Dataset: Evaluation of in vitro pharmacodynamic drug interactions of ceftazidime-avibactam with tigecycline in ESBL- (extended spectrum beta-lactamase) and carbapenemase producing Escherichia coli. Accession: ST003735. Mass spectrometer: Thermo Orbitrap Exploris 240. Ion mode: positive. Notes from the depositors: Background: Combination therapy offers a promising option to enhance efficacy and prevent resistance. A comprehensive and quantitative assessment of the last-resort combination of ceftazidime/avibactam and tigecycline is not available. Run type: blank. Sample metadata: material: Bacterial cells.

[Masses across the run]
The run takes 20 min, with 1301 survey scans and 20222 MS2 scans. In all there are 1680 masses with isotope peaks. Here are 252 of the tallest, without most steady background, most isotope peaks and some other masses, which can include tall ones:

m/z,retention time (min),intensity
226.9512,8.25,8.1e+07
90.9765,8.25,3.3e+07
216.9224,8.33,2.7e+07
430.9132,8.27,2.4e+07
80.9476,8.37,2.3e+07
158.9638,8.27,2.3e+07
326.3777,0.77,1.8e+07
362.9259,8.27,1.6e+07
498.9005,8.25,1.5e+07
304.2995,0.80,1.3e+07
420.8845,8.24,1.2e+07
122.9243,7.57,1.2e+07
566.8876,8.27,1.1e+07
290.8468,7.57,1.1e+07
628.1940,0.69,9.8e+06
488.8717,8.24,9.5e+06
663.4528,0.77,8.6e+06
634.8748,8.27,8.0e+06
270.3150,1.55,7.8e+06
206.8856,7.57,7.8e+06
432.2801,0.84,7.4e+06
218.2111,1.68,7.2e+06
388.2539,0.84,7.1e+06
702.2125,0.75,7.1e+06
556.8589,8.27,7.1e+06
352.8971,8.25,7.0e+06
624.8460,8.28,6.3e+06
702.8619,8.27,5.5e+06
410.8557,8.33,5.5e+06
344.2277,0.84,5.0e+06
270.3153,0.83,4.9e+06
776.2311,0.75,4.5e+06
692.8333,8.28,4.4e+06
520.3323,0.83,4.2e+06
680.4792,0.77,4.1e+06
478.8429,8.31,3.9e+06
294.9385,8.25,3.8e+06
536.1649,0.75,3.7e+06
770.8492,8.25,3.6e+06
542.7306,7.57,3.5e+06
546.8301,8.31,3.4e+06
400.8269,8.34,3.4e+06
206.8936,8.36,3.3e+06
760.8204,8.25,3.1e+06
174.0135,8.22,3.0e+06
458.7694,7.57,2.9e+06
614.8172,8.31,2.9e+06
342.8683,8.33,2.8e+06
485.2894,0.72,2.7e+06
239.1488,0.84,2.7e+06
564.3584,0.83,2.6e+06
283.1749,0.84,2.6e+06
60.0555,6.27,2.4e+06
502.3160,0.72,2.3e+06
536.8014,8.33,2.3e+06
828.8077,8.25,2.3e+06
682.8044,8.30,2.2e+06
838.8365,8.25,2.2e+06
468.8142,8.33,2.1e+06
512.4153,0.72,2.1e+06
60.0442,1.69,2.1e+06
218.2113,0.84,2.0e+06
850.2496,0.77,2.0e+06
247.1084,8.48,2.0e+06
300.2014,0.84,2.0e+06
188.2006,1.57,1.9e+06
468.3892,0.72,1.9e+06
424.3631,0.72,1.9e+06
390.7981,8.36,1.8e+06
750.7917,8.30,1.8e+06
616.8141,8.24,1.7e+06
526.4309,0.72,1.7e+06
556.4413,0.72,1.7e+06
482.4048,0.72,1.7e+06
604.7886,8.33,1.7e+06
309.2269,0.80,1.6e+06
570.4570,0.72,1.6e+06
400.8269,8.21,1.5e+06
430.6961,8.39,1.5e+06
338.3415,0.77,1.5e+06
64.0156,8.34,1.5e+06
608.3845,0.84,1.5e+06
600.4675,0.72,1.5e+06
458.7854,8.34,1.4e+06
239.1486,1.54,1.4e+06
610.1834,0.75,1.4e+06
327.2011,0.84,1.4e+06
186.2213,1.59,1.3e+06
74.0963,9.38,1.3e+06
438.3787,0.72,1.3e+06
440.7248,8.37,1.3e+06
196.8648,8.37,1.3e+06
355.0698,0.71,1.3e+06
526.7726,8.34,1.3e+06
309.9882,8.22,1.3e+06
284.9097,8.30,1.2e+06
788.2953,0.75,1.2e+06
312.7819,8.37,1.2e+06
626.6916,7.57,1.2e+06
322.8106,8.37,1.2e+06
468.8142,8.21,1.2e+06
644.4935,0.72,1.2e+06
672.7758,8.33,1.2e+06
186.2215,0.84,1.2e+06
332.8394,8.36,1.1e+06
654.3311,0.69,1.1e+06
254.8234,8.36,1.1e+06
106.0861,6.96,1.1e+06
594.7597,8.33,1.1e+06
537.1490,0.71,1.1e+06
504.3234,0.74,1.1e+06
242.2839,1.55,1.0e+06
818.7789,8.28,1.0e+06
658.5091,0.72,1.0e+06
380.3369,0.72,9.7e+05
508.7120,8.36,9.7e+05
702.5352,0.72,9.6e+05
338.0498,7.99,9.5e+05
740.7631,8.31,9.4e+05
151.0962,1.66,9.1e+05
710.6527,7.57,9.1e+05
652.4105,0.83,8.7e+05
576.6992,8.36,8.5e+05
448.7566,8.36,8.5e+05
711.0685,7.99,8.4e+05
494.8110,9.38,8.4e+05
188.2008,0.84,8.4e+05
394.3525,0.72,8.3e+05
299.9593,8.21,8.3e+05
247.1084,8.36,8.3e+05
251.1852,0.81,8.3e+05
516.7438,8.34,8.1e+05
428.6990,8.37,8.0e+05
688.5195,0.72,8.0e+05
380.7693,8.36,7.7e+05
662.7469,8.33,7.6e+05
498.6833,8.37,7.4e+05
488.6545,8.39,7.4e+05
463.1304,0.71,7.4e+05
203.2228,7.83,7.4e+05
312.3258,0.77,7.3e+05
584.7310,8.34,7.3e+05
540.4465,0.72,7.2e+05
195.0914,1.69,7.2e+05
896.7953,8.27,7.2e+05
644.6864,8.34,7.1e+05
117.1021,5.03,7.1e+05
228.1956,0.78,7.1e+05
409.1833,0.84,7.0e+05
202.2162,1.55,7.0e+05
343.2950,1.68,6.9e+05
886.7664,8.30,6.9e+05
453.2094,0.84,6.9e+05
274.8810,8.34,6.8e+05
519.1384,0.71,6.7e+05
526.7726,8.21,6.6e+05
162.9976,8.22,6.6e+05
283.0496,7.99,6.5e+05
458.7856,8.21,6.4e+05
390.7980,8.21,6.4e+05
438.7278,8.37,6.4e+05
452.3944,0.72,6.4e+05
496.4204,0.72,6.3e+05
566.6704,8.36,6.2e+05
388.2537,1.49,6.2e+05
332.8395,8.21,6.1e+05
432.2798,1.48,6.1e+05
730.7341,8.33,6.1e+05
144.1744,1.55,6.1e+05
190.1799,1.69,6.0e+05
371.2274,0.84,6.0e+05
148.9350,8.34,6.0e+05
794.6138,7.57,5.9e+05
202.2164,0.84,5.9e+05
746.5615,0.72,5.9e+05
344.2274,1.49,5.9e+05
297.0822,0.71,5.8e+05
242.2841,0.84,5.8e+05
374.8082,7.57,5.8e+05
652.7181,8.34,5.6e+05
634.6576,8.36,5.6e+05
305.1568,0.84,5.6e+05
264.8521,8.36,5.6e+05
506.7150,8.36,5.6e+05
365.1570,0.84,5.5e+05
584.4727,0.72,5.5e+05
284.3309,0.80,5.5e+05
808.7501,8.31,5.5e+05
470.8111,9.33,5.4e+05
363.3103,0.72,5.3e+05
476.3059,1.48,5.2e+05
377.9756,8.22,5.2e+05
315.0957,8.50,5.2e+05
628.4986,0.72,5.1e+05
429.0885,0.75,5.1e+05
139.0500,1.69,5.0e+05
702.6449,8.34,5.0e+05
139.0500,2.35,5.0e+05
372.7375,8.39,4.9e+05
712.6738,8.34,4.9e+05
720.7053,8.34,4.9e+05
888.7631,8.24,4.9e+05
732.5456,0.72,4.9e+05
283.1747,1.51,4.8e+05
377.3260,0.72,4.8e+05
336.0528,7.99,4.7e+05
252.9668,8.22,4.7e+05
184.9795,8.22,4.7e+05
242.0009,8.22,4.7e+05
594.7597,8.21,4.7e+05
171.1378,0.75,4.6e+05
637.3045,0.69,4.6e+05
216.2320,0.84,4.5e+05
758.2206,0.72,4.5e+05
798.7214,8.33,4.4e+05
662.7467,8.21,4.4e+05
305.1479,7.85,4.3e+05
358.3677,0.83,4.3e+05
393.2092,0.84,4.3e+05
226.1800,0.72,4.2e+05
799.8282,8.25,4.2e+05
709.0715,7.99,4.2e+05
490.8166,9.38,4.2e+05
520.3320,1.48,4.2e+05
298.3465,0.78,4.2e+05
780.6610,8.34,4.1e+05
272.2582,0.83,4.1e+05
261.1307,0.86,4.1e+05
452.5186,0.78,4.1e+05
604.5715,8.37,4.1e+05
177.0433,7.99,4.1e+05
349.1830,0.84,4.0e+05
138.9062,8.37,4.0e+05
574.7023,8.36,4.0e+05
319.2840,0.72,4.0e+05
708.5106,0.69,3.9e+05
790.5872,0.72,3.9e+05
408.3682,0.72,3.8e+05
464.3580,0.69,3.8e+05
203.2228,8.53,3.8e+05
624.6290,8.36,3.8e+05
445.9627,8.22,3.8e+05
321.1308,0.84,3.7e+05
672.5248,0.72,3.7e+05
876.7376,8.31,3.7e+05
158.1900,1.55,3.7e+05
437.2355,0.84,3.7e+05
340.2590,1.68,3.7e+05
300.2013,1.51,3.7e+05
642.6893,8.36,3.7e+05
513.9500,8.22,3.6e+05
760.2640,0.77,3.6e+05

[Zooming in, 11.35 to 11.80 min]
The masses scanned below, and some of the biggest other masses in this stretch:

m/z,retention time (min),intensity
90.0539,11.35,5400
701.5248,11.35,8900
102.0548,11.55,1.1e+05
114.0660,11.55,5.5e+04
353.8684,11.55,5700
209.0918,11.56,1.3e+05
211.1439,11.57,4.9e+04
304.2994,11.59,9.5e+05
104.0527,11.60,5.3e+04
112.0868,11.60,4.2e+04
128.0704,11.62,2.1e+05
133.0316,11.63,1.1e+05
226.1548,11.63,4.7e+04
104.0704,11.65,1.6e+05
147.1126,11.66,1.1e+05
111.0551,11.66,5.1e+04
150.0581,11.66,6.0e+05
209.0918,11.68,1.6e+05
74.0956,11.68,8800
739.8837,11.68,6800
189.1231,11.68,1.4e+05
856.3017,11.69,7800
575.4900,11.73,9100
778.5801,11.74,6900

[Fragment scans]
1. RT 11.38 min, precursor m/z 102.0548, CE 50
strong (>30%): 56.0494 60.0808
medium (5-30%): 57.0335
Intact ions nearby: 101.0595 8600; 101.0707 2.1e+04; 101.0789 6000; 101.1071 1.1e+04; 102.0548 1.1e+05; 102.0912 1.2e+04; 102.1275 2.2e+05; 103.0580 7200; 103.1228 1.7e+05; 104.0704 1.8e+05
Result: Peaks explained: 57.0335 C3H5O+, 56.0494 C3H6N+. Ion formula C4H8NO2+; adduct and structure open. Possibly formed in the source.

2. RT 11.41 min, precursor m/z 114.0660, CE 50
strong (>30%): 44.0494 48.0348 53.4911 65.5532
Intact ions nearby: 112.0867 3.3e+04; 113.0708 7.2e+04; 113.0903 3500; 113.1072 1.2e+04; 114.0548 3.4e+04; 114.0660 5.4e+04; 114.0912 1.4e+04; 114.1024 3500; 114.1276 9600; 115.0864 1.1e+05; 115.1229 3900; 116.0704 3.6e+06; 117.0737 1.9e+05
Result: Ion formula C4H8N3O+; adduct and structure open. A better scan would help confirm this. Some main peaks are unassigned, so the spectrum may be mixed. The spectrum may be mixed.

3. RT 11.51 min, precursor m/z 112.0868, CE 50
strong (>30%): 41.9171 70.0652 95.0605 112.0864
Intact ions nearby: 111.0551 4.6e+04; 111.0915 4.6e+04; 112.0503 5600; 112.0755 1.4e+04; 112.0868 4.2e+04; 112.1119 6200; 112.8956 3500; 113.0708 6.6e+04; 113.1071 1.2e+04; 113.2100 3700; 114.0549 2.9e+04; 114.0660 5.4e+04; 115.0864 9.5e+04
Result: Assigned product ions: 95.0605 C5H7N2+, 70.0652 C4H8N+. Likely formula C5H9N3 ([M+H]+, ion C5H10N3+).

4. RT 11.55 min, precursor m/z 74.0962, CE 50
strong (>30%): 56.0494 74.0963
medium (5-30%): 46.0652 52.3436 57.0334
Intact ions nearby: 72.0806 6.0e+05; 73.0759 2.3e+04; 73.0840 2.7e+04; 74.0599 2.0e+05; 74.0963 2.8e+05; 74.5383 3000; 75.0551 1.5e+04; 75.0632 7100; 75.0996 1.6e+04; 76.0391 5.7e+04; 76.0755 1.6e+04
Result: Ion formula C4H12N+; adduct and structure open. A better scan would help confirm this.

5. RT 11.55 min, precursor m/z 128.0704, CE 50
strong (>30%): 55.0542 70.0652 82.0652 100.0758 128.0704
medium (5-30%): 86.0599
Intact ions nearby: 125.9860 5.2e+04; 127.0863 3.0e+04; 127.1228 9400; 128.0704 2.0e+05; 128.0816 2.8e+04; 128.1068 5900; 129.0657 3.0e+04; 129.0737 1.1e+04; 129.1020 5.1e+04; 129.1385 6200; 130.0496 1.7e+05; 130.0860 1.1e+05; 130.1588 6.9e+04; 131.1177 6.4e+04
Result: Assigned product ions: 100.0758 C5H10NO+, 82.0652 C5H8N+, 70.0652 C4H8N+, 55.0542 C4H7+. Likely formula C6H9NO2 ([M+H]+, ion C6H10NO2+).

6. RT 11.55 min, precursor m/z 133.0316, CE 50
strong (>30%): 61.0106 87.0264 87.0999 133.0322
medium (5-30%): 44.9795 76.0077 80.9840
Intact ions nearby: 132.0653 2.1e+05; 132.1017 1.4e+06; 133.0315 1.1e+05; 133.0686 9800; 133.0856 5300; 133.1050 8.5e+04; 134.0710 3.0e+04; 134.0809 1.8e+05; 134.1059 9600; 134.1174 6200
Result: Fragment formulas: 87.0264 C4H7S+, 61.0106 C2H5S+, 44.9795 CHS+. Ion formula C5H9O2S+; adduct and structure open.
Structure candidates for C5H8O2S [M+H]+, most likely first: 3-methylsulfanyloxolan-2-one, CSC1CCOC1=O: 18%; something else: 82%

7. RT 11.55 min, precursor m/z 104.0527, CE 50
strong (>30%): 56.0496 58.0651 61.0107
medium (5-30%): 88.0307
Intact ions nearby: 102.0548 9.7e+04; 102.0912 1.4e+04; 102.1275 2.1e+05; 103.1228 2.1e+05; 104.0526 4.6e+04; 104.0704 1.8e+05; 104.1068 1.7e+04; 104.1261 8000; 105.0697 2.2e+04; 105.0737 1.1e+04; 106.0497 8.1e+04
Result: Fragment formulas: 61.0107 C2H5S+, 58.0651 C3H8N+, 56.0496 C3H6N+. Ion formula C4H10NS+; adduct and structure open. Possibly formed in the source.

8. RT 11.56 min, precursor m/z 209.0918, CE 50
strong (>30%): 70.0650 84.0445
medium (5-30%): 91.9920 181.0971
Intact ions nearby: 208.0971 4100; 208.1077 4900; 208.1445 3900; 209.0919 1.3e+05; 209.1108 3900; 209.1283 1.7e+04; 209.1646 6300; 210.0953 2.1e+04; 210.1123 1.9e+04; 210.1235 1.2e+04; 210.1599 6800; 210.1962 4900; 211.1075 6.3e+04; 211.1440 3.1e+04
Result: Fragments: 84.0445 C4H6NO+, 70.0650 C4H8N+. Ion formula C10H13N2O3+; adduct and structure open.
Structure candidates, most likely first: 1,7-diazatricyclo[7.3.0.03,7]dodecane-2,6,8-trione, O=C1C2CCC(=O)N2C(=O)C2CCCN12 as [M+H]+: 21%; Cyclo(Pro-Glu), O=C(O)CCC1NC(=O)C2CCCN2C1=O as [M+H-H2O]+: 10%; PyroGlu-Pro, O=C1CCC(C(=O)N2CCCC2C(=O)O)N1 as [M+H-H2O]+: 6%; something else: 63%

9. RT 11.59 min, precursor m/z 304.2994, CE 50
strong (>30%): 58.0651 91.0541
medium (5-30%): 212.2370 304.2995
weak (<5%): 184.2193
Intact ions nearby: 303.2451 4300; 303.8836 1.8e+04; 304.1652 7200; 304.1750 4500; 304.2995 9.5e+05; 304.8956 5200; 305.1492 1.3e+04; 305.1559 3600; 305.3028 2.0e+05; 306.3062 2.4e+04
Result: Fragments: 91.0541 C7H7+, 58.0651 C3H8N+. [M]+ of C21H38N: Benzododecinium, CCCCCCCCCCCC[N+](C)(C)Cc1ccccc1, or an isomer much like it.

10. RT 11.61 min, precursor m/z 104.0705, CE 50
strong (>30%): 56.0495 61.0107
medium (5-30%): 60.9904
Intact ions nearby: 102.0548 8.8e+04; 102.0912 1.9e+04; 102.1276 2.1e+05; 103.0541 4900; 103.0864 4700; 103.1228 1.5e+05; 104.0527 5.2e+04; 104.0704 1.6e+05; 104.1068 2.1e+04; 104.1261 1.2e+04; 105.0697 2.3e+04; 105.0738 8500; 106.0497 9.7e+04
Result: Ion formula C4H10NO2+; adduct and structure open.

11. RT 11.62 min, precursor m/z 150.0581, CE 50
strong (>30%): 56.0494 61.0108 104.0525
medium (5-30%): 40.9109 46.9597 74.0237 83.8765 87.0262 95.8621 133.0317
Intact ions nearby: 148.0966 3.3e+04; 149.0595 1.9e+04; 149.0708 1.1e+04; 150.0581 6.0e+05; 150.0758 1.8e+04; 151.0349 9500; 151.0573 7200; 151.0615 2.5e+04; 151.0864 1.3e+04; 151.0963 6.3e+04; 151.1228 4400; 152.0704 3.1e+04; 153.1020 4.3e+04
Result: Fragment formulas: 61.0108 C2H5S+, 56.0494 C3H6N+. Neutral formula C5H11NO2S ([M+H]+); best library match Methionine, SMILES CSCCC(N)C(=O)O. A positional isomer or stereoisomer could give the same spectrum.

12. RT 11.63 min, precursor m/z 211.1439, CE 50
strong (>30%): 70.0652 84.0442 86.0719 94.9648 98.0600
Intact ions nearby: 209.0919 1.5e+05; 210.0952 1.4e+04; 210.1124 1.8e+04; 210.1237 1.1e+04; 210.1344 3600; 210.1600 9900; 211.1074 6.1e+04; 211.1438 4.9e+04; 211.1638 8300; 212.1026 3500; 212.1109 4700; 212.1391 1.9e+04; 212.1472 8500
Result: Fragment formulas: 98.0600 C5H8NO+, 84.0442 C4H6NO+, 70.0652 C4H8N+. Ion formula C11H19N2O2+; adduct and structure open.
Structure candidates for C11H18N2O2 [M+H]+, most likely first: Cyclo(proline-leucine), CC(C)CC1NC(=O)C2CCCN2C1=O: 26%; something else: 74%

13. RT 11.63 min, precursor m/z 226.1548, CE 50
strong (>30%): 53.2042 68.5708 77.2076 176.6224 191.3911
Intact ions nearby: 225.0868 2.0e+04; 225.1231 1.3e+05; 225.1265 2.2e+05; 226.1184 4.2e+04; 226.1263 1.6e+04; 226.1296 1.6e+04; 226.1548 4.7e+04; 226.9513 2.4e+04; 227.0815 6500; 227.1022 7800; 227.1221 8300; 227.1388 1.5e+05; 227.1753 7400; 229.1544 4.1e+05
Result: Ion formula C11H20N3O2+; adduct and structure open. A better scan would help confirm this. Some main peaks are unassigned, so the spectrum may be mixed. The spectrum may be mixed.

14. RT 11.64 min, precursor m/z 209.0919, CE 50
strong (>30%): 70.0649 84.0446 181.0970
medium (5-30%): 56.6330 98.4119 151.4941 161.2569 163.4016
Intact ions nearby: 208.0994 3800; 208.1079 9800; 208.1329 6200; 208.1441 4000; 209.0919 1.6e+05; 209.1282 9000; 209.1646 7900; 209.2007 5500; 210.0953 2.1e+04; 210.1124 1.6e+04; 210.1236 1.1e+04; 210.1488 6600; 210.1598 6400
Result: Fragments: 181.0970 C9H13N2O2+, 84.0446 C4H6NO+, 70.0649 C4H8N+. Ion formula C10H13N2O3+; adduct and structure open. Likely class: Carboxylic acids and derivatives.
Structure candidates, most likely first: 1,7-diazatricyclo[7.3.0.03,7]dodecane-2,6,8-trione, O=C1C2CCC(=O)N2C(=O)C2CCCN12 as [M+H]+: 21%; Cyclo(Pro-Glu), O=C(O)CCC1NC(=O)C2CCCN2C1=O as [M+H-H2O]+: 10%; PyroGlu-Pro, O=C1CCC(C(=O)N2CCCC2C(=O)O)N1 as [M+H-H2O]+: 6%; something else: 63%

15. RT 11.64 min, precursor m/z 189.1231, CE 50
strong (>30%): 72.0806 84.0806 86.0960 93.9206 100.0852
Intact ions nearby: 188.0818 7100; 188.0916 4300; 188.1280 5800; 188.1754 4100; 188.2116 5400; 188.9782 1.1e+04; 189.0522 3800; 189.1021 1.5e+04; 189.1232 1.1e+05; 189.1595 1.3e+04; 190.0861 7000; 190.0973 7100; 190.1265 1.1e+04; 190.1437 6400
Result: Assigned product ions: 86.0960 C5H12N+, 84.0806 C5H10N+. Ion formula C8H17N2O3+; adduct and structure open. Likely class: Carboxylic acids and derivatives.

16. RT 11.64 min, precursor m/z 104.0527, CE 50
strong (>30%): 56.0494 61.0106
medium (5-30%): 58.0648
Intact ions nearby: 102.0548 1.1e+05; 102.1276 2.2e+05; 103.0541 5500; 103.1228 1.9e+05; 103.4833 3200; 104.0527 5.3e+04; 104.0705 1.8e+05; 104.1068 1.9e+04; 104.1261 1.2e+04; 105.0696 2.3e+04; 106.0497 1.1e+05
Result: Fragments: 61.0106 C2H5S+, 58.0648 C3H8N+, 56.0494 C3H6N+. Ion formula C4H10NS+; adduct and structure open. Possibly formed in the source.

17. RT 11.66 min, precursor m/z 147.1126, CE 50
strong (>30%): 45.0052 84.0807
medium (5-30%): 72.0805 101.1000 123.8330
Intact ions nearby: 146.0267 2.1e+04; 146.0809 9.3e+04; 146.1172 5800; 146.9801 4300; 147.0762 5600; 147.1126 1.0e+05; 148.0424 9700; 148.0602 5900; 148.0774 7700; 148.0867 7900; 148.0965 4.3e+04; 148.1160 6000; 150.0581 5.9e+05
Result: Peaks explained: 84.0807 C5H10N+, 72.0805 C4H10N+. Ion formula C6H15N2O2+; adduct and structure open.

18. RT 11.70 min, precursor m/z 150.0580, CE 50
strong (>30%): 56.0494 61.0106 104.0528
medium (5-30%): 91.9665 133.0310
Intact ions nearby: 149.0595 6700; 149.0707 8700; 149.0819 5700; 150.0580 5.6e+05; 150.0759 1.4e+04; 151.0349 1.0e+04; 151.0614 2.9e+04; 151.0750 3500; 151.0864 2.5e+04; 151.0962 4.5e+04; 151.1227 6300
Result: Peaks explained: 61.0106 C2H5S+, 56.0494 C3H6N+. C5H11NO2S, seen as [M+H]+; assigned to Methionine, CSCCC(N)C(=O)O. Likely class: Carboxylic acids and derivatives.
Structure candidates for C5H11NO2S [M+H]+, most likely first: Methionine, CSCCC(N)C(=O)O: 90%; something else: 10%

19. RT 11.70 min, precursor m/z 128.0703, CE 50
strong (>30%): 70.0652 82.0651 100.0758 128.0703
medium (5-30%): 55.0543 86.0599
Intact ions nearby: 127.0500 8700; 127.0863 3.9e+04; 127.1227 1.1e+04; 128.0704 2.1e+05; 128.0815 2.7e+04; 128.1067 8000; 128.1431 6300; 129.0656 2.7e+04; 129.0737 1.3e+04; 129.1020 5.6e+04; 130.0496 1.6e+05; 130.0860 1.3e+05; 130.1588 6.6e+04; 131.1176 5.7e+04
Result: Fragment formulas: 100.0758 C5H10NO+, 82.0651 C5H8N+, 70.0652 C4H8N+. Likely formula C6H9NO2 ([M+H]+, ion C6H10NO2+).

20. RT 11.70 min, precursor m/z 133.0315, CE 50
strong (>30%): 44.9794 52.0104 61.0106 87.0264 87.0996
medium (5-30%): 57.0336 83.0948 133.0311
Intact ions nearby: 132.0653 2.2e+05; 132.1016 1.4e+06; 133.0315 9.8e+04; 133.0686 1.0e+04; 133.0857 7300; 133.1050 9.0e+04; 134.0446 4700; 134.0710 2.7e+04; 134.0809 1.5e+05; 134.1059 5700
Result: Assigned product ions: 87.0264 C4H7S+, 61.0106 C2H5S+. Ion formula C5H9O2S+; adduct and structure open.
Structure candidates for C5H8O2S [M+H]+, most likely first: 3-methylsulfanyloxolan-2-one, CSC1CCOC1=O: 18%; something else: 82%

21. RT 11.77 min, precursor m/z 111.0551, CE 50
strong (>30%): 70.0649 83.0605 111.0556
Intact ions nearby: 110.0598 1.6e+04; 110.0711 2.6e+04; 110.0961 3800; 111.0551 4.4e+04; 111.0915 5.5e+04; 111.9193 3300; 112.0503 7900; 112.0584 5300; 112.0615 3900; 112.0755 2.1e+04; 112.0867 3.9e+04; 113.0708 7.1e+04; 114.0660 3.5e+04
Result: Ion formula C5H7N2O+; adduct and structure open.

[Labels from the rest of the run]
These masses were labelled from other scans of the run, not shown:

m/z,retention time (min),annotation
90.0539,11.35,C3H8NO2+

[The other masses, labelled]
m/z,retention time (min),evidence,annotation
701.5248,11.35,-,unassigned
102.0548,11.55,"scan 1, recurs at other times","C4H8NO2+ (perhaps background, or a peak's tail)"
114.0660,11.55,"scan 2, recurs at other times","probably C4H8N3O+ (the spectrum may be mixed) (perhaps background, or a peak's tail)"
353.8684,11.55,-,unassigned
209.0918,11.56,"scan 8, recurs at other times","C10H13N2O3+ (perhaps background, or a peak's tail)"
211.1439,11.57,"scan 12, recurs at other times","C11H19N2O2+ (perhaps background, or a peak's tail)"
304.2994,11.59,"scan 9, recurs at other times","Benzododecinium or an isomer, C21H38N [M]+, usually a lab contaminant (perhaps background, or a peak's tail)"
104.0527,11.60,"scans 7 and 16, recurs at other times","C4H10NS+ (perhaps background, or a peak's tail)"
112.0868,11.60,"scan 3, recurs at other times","probably C5H9N3 [M+H]+ (perhaps background, or a peak's tail)"
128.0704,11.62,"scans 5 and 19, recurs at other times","probably C6H9NO2 [M+H]+ (perhaps background, or a peak's tail)"
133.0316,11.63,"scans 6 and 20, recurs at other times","C5H9O2S+ (perhaps background, or a peak's tail)"
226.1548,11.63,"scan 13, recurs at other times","probably C11H20N3O2+ (the spectrum may be mixed) (perhaps background, or a peak's tail)"
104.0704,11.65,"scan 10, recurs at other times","C4H10NO2+ (perhaps background, or a peak's tail)"
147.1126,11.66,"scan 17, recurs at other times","C6H15N2O2+ (perhaps background, or a peak's tail)"
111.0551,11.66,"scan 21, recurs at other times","C5H7N2O+ (perhaps background, or a peak's tail)"
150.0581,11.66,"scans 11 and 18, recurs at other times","putatively Methionine, C5H11NO2S [M+H]+ (perhaps background, or a peak's tail)"
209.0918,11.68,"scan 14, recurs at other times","C10H13N2O3+ (perhaps background, or a peak's tail)"
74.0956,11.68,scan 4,probably C4H12N+
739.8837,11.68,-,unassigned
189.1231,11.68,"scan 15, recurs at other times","C8H17N2O3+ (perhaps background, or a peak's tail)"
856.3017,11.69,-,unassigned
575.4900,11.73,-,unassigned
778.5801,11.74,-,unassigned